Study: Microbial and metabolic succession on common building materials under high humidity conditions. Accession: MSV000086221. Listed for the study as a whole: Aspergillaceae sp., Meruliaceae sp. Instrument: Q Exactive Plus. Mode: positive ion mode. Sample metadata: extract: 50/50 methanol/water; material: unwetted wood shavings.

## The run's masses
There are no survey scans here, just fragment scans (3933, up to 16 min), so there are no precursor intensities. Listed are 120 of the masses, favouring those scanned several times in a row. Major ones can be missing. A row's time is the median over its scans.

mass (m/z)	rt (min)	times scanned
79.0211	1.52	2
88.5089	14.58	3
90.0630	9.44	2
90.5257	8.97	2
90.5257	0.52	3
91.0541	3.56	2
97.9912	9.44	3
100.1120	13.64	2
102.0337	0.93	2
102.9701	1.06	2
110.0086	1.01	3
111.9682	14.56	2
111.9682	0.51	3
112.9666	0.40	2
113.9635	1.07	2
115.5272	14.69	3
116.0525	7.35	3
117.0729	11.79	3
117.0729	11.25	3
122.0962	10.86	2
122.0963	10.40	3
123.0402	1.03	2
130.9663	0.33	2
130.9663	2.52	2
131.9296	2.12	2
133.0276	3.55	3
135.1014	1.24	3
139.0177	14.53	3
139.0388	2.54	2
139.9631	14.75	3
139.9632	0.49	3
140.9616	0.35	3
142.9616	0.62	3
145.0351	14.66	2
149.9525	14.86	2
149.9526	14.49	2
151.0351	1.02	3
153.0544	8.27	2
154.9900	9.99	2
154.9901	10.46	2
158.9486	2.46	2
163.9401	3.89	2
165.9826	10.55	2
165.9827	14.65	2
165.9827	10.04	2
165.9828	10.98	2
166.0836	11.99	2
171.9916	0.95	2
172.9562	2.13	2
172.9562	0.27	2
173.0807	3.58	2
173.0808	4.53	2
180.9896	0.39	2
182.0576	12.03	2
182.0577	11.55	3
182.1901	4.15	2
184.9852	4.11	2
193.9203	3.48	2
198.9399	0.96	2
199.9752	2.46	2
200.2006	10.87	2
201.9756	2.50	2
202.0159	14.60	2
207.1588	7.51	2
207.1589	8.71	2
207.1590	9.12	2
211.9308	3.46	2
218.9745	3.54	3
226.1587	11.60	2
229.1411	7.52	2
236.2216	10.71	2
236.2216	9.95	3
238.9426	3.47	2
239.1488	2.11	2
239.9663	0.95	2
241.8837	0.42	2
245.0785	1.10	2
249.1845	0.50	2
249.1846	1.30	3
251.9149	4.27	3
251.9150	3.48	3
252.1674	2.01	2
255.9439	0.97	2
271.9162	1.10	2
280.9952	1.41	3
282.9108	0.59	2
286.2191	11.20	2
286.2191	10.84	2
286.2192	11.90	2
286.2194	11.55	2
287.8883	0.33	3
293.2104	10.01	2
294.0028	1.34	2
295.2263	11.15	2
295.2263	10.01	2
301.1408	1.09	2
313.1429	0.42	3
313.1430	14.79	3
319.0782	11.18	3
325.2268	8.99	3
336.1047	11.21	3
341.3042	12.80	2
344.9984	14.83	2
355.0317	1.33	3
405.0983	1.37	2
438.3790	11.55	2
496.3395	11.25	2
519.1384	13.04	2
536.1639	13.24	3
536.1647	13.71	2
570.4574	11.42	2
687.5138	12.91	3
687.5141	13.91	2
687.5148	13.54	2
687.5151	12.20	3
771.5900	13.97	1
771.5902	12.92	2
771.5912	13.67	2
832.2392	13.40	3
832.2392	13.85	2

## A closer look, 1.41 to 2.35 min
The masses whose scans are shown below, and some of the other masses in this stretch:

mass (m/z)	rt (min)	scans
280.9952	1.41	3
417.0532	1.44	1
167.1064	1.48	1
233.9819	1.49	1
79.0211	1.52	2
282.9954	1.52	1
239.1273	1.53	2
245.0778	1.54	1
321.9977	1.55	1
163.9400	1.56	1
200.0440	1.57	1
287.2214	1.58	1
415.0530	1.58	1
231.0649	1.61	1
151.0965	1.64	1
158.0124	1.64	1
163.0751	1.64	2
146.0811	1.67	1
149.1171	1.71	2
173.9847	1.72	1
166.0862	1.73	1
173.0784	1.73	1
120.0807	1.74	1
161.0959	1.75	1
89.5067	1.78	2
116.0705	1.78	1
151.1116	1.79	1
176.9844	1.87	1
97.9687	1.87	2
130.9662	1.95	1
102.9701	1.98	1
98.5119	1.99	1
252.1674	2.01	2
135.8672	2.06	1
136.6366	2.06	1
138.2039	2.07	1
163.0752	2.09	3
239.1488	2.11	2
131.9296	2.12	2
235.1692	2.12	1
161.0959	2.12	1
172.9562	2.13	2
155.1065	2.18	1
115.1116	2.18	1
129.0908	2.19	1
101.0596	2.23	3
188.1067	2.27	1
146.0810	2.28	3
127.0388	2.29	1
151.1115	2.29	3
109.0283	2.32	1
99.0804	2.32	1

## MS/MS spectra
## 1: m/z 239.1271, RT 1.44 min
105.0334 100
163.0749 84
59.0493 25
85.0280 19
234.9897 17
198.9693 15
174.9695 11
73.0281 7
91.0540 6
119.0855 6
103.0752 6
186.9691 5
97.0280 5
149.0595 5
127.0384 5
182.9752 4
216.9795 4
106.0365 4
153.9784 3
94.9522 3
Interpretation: Likely formula C13H18O4 ([M+H]+, ion C13H19O4+). Estimated probability 0.95.
Fragment ions: 59.0493 C3H7O+; 73.0281 C3H5O2+; 85.0280 C4H5O2+; 91.0540 C7H7+; 97.0280 C5H5O2+; 103.0752 C5H11O2+; 105.0334 C7H5O+; 119.0855 C9H11+; 127.0384 C6H7O3+; 149.0595 C9H9O2+ loss of C4H10O2; 163.0749 C10H11O2+ loss of C3H8O2
Candidates for C13H18O4 [M+H]+, with the chance of each: 2-[2-(2-methoxyethoxy)ethoxy]-1-phenylethanone, COCCOCCOCC(=O)c1ccccc1 (0.14); 1-(2-hydroxypropoxy)propan-2-yl benzoate, CC(O)COCC(C)OC(=O)c1ccccc1 (0.09); not listed (0.77)

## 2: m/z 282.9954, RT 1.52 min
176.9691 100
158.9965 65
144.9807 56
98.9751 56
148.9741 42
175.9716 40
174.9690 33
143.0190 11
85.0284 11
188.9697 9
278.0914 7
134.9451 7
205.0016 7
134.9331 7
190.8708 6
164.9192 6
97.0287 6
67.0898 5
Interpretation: Ion formula probably C6H8N2O9P+. A better scan would help confirm this. Estimated probability 0.77.
Fragment ions: 85.0284 C4H5O2+; 97.0287 C5H5O2+; 144.9807 C3H2N2O3P+; 148.9741 C2H2N2O4P+; 176.9691 C3H2N2O5P+; 188.9697 C4H2N2O5P+ loss of C2H6O4; 205.0016 C5H6N2O5P+ loss of CH2O4

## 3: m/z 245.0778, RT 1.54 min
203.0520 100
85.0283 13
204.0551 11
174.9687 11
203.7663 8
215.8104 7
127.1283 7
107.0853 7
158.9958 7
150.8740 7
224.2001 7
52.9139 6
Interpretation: Ion formula probably C9H13N2O6+. A better scan would help confirm this. Some main peaks are unassigned, so the spectrum may be mixed.

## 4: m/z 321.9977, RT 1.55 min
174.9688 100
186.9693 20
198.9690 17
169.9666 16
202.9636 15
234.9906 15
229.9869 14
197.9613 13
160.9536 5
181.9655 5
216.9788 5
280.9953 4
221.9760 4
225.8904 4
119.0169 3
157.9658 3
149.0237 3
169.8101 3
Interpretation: Formula candidates: C8H8N3O9S+, score 0.16.

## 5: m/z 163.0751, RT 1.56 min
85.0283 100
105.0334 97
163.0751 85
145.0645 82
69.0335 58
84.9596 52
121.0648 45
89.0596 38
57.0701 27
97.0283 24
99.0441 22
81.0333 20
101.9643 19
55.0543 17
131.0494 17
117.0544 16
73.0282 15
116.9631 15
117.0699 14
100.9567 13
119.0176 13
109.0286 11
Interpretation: The ion is C10H11O2+. May be an in-source fragment. Estimated probability 0.92.
Fragment ions: 55.0543 C4H7+; 69.0335 C4H5O+ loss of C6H6O; 73.0282 C3H5O2+ loss of C7H6; 81.0333 C5H5O+ loss of C5H6O; 85.0283 C4H5O2+ loss of C6H6; 97.0283 C5H5O2+ loss of C5H6; 99.0441 C5H7O2+ loss of C5H4; 105.0334 C7H5O+ loss of C3H6O; 109.0286 C6H5O2+ loss of C4H6; 117.0699 C9H9+ loss of CH2O2; 121.0648 C8H9O+ loss of C2H2O; 131.0494 C9H7O+ loss of CH4O; 145.0645 C10H9O+ loss of H2O; 163.0751 C10H11O2+ (precursor)

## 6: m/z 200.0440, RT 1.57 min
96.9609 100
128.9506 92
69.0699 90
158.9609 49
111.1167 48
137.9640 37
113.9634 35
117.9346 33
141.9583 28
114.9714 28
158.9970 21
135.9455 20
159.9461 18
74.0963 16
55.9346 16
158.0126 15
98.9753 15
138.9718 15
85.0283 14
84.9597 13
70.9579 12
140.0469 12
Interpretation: No confident match or formula.

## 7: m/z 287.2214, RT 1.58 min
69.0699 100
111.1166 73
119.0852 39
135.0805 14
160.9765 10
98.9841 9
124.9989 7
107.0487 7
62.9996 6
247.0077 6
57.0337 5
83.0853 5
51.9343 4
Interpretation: C16H30O4, seen as [M+H]+; assigned to 2,2,4-Trimethyl-1,3-pentadienol diisobutyrate, CC(C)C(=O)OCC(C)(C)C(OC(=O)C(C)C)C(C)C. Estimated probability 0.95. Likely class: Carboxylic acids and derivatives.
Fragment ions: 57.0337 C3H5O+; 69.0699 C5H9+; 83.0853 C6H11+; 107.0487 C7H7O+; 111.1166 C8H15+; 119.0852 C9H11+; 135.0805 C9H11O+
Candidates for C16H30O4 [M+H]+, with the chance of each: 2,2,4-Trimethyl-1,3-pentadienol diisobutyrate, CC(C)C(=O)OCC(C)(C)C(OC(=O)C(C)C)C(C)C (0.95); not listed (0.05)

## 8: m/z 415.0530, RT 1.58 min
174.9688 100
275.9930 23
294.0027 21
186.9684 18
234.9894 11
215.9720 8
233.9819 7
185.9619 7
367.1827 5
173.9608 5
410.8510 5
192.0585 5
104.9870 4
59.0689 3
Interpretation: Likely inorganic or metal-containing ion. Estimated probability 0.80.

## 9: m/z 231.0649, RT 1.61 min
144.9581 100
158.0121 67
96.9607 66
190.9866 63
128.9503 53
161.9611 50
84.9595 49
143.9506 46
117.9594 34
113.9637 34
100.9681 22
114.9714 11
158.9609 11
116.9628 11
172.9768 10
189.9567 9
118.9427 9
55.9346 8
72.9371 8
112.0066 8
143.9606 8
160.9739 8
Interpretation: Unassigned.

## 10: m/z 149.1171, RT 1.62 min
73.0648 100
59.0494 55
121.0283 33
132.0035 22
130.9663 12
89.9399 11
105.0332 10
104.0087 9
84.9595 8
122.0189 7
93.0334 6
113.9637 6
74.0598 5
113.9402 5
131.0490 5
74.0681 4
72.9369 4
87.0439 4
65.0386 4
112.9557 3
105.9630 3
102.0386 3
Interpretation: Likely formula C7H16O3 ([M+H]+, ion C7H17O3+). Estimated probability 0.98.
Fragment ions: 59.0494 C3H7O+ loss of C4H10O2; 65.0386 C5H5+; 73.0648 C4H9O+ loss of C3H8O2; 87.0439 C4H7O2+

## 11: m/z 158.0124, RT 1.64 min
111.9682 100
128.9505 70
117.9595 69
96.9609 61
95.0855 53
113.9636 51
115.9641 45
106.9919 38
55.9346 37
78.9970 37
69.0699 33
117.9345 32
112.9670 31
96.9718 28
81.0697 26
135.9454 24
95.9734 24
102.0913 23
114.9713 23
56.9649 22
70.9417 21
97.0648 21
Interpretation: Likely inorganic or metal-containing ion. Estimated probability 0.80.

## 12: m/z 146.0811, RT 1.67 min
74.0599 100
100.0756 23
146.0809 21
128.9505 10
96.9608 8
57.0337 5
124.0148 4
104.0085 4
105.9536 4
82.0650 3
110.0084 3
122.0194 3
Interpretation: Likely formula C6H11NO3 ([M+H]+, ion C6H12NO3+). Estimated probability 0.84.
Fragment ions: 57.0337 C3H5O+ loss of C3H7NO2; 74.0599 C3H8NO+ loss of C3H4O2; 100.0756 C5H10NO+ loss of CH2O2; 146.0809 C6H12NO3+ (precursor)

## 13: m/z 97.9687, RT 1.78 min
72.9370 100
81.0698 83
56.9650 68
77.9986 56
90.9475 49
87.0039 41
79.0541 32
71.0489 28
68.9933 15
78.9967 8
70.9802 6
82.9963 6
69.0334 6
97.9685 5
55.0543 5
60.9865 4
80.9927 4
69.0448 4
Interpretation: Not annotated.

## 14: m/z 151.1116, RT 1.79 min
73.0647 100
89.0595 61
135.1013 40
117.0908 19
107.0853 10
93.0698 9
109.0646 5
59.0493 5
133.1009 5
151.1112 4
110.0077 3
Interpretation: The ion is C10H15O+. Some main peaks are unassigned, so the spectrum may be mixed.

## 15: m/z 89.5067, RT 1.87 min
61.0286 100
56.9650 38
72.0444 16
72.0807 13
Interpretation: Not annotated.

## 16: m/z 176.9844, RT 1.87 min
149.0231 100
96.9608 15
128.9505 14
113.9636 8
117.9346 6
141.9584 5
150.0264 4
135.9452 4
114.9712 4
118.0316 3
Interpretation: Likely inorganic or metal-containing ion. Estimated probability 0.80.

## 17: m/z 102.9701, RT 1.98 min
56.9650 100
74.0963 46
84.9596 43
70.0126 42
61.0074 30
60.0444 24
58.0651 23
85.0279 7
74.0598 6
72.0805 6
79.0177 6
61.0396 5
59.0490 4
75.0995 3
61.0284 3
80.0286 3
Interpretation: Mass differences fit H2O to 84.9596, CH2O2 to 56.9650.

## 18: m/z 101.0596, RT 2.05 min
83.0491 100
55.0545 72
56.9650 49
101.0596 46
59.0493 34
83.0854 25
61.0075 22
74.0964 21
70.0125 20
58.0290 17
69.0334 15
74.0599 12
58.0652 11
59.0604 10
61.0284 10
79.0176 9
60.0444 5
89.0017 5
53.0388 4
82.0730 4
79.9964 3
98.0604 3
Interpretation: The ion is C5H9O2+. May be an in-source fragment. Estimated probability 1.00.
Fragment ions: 53.0388 C4H5+ loss of CH4O2; 55.0545 C4H7+ loss of CH2O2; 59.0493 C3H7O+ loss of C2H2O; 61.0284 C2H5O2+ loss of C3H4; 69.0334 C4H5O+ loss of CH4O; 83.0491 C5H7O+ loss of H2O; 101.0596 C5H9O2+ (precursor)

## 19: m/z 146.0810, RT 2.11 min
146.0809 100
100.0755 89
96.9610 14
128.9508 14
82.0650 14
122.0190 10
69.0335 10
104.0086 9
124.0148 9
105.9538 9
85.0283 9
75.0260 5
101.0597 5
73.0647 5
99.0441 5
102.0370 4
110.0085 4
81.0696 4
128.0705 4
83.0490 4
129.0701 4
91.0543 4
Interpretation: Likely formula C6H11NO3 ([M+H]+, ion C6H12NO3+). Estimated probability 0.93.
Fragment ions: 69.0335 C4H5O+ loss of C2H7NO2; 73.0647 C4H9O+ loss of C2H3NO2; 82.0650 C5H8N+ loss of CH2O2 + H2O; 83.0490 C5H7O+ loss of CH5NO2; 85.0283 C4H5O2+ loss of C2H7NO; 99.0441 C5H7O2+ loss of CH5NO; 100.0755 C5H10NO+ loss of CH2O2; 101.0597 C5H9O2+ loss of CH3NO; 128.0705 C6H10NO2+ loss of H2O; 146.0809 C6H12NO3+ (precursor)

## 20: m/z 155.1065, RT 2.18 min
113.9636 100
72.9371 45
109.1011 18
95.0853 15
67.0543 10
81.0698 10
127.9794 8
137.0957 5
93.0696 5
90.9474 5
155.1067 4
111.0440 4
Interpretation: Likely formula C9H14O2 ([M+H]+, ion C9H15O2+). Some main peaks are unassigned, so the spectrum may be mixed.

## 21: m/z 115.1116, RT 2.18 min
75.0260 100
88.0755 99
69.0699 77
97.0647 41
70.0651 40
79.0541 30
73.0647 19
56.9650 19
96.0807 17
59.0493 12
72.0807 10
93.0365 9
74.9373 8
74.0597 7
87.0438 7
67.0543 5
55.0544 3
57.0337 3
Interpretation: Mass differences fit C3H6 to 73.0647, C2H6O to 69.0699, C4H8 to 59.0493. Small ions: 72.0807 C4H10N+, 70.0651 C4H8N+, 69.0699 C5H9+, 59.0493 C3H7O+. Commonly read as 70.0651 (proline immonium), though other structures fit.

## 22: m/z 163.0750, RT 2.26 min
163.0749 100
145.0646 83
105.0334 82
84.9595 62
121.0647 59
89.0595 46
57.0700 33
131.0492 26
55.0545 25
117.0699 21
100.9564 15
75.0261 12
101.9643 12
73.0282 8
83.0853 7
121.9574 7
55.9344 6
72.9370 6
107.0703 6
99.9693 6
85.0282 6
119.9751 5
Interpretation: The ion is C10H11O2+. May be an in-source fragment. Estimated probability 1.00.
Fragment ions: 55.0545 C4H7+; 73.0282 C3H5O2+ loss of C7H6; 85.0282 C4H5O2+ loss of C6H6; 105.0334 C7H5O+ loss of C3H6O; 117.0699 C9H9+ loss of CH2O2; 121.0647 C8H9O+ loss of C2H2O; 131.0492 C9H7O+ loss of CH4O; 145.0646 C10H9O+ loss of H2O; 163.0749 C10H11O2+ (precursor)

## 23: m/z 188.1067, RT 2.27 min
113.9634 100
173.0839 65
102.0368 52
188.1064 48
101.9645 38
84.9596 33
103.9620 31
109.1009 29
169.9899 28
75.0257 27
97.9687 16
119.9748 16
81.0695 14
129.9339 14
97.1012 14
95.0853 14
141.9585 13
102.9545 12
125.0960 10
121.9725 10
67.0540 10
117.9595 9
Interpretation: Small ions: 109.1009 C8H13+, 95.0853 C7H11+, 81.0695 C6H9+, 67.0540 C5H7+.

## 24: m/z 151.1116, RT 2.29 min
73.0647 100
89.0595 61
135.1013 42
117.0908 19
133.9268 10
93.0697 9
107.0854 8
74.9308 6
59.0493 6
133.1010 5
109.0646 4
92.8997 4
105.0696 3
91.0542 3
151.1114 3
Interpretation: The ion is C10H15O+. Some main peaks are unassigned, so the spectrum may be mixed.

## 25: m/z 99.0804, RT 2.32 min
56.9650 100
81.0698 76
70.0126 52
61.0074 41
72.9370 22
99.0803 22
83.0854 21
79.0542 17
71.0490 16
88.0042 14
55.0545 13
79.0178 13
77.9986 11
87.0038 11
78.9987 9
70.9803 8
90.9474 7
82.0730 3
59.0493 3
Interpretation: Likely formula C6H10O ([M+H]+, ion C6H11O+). Some main peaks are unassigned, so the spectrum may be mixed.

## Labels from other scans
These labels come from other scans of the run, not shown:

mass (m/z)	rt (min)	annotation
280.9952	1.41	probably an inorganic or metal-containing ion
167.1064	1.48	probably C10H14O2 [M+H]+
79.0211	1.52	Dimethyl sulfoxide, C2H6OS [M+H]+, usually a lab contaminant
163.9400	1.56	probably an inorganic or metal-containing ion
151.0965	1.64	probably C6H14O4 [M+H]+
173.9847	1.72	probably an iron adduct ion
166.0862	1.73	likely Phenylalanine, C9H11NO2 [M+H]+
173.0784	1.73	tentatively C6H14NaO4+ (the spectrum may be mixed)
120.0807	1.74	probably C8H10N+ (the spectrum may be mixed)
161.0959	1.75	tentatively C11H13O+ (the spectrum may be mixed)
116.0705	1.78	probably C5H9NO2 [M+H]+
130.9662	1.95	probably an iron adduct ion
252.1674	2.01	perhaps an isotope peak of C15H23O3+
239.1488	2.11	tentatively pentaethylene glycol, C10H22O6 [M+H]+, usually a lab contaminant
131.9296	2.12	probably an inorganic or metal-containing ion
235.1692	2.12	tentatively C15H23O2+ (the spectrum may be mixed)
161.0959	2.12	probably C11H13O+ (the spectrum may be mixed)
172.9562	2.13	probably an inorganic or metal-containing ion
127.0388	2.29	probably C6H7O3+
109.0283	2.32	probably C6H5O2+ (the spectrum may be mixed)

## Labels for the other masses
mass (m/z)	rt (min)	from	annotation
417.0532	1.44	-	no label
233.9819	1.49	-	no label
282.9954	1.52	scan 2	tentatively C6H8N2O9P+
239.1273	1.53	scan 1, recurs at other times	probably C13H18O4 [M+H]+ (perhaps background, or a peak's tail)
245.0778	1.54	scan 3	tentatively C9H13N2O6+ (the spectrum may be mixed)
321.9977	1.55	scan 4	no label
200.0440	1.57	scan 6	no label
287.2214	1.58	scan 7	2,2,4-Trimethyl-1,3-pentadienol diisobutyrate, C16H30O4 [M+H]+, usually a lab contaminant
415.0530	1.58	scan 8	probably an inorganic or metal-containing ion
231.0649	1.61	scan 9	no label
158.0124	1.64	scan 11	probably an inorganic or metal-containing ion
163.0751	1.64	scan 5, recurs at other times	C10H11O2+ (perhaps background, or a peak's tail)
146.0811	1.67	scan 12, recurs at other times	probably C6H11NO3 [M+H]+ (perhaps background, or a peak's tail)
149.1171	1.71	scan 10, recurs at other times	probably C7H16O3 [M+H]+ (perhaps background, or a peak's tail)
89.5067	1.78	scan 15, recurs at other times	no label (perhaps background, or a peak's tail)
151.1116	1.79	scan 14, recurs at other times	probably C10H15O+ (the spectrum may be mixed) (perhaps background, or a peak's tail)
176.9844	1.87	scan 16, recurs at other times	probably an inorganic or metal-containing ion (perhaps background, or a peak's tail)
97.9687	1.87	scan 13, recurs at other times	no label (perhaps background, or a peak's tail)
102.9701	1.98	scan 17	no label
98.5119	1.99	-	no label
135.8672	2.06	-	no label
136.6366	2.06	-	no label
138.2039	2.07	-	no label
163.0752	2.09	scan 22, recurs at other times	C10H11O2+ (perhaps background, or a peak's tail)
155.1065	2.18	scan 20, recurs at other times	probably C9H14O2 [M+H]+ (the spectrum may be mixed) (perhaps background, or a peak's tail)
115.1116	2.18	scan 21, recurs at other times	no label (perhaps background, or a peak's tail)
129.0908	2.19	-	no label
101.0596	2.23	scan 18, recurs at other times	C5H9O2+ (perhaps background, or a peak's tail)
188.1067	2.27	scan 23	no label
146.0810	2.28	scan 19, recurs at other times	probably C6H11NO3 [M+H]+ (perhaps background, or a peak's tail)
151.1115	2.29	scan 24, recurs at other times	probably C10H15O+ (the spectrum may be mixed) (perhaps background, or a peak's tail)
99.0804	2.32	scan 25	probably C6H10O [M+H]+ (the spectrum may be mixed)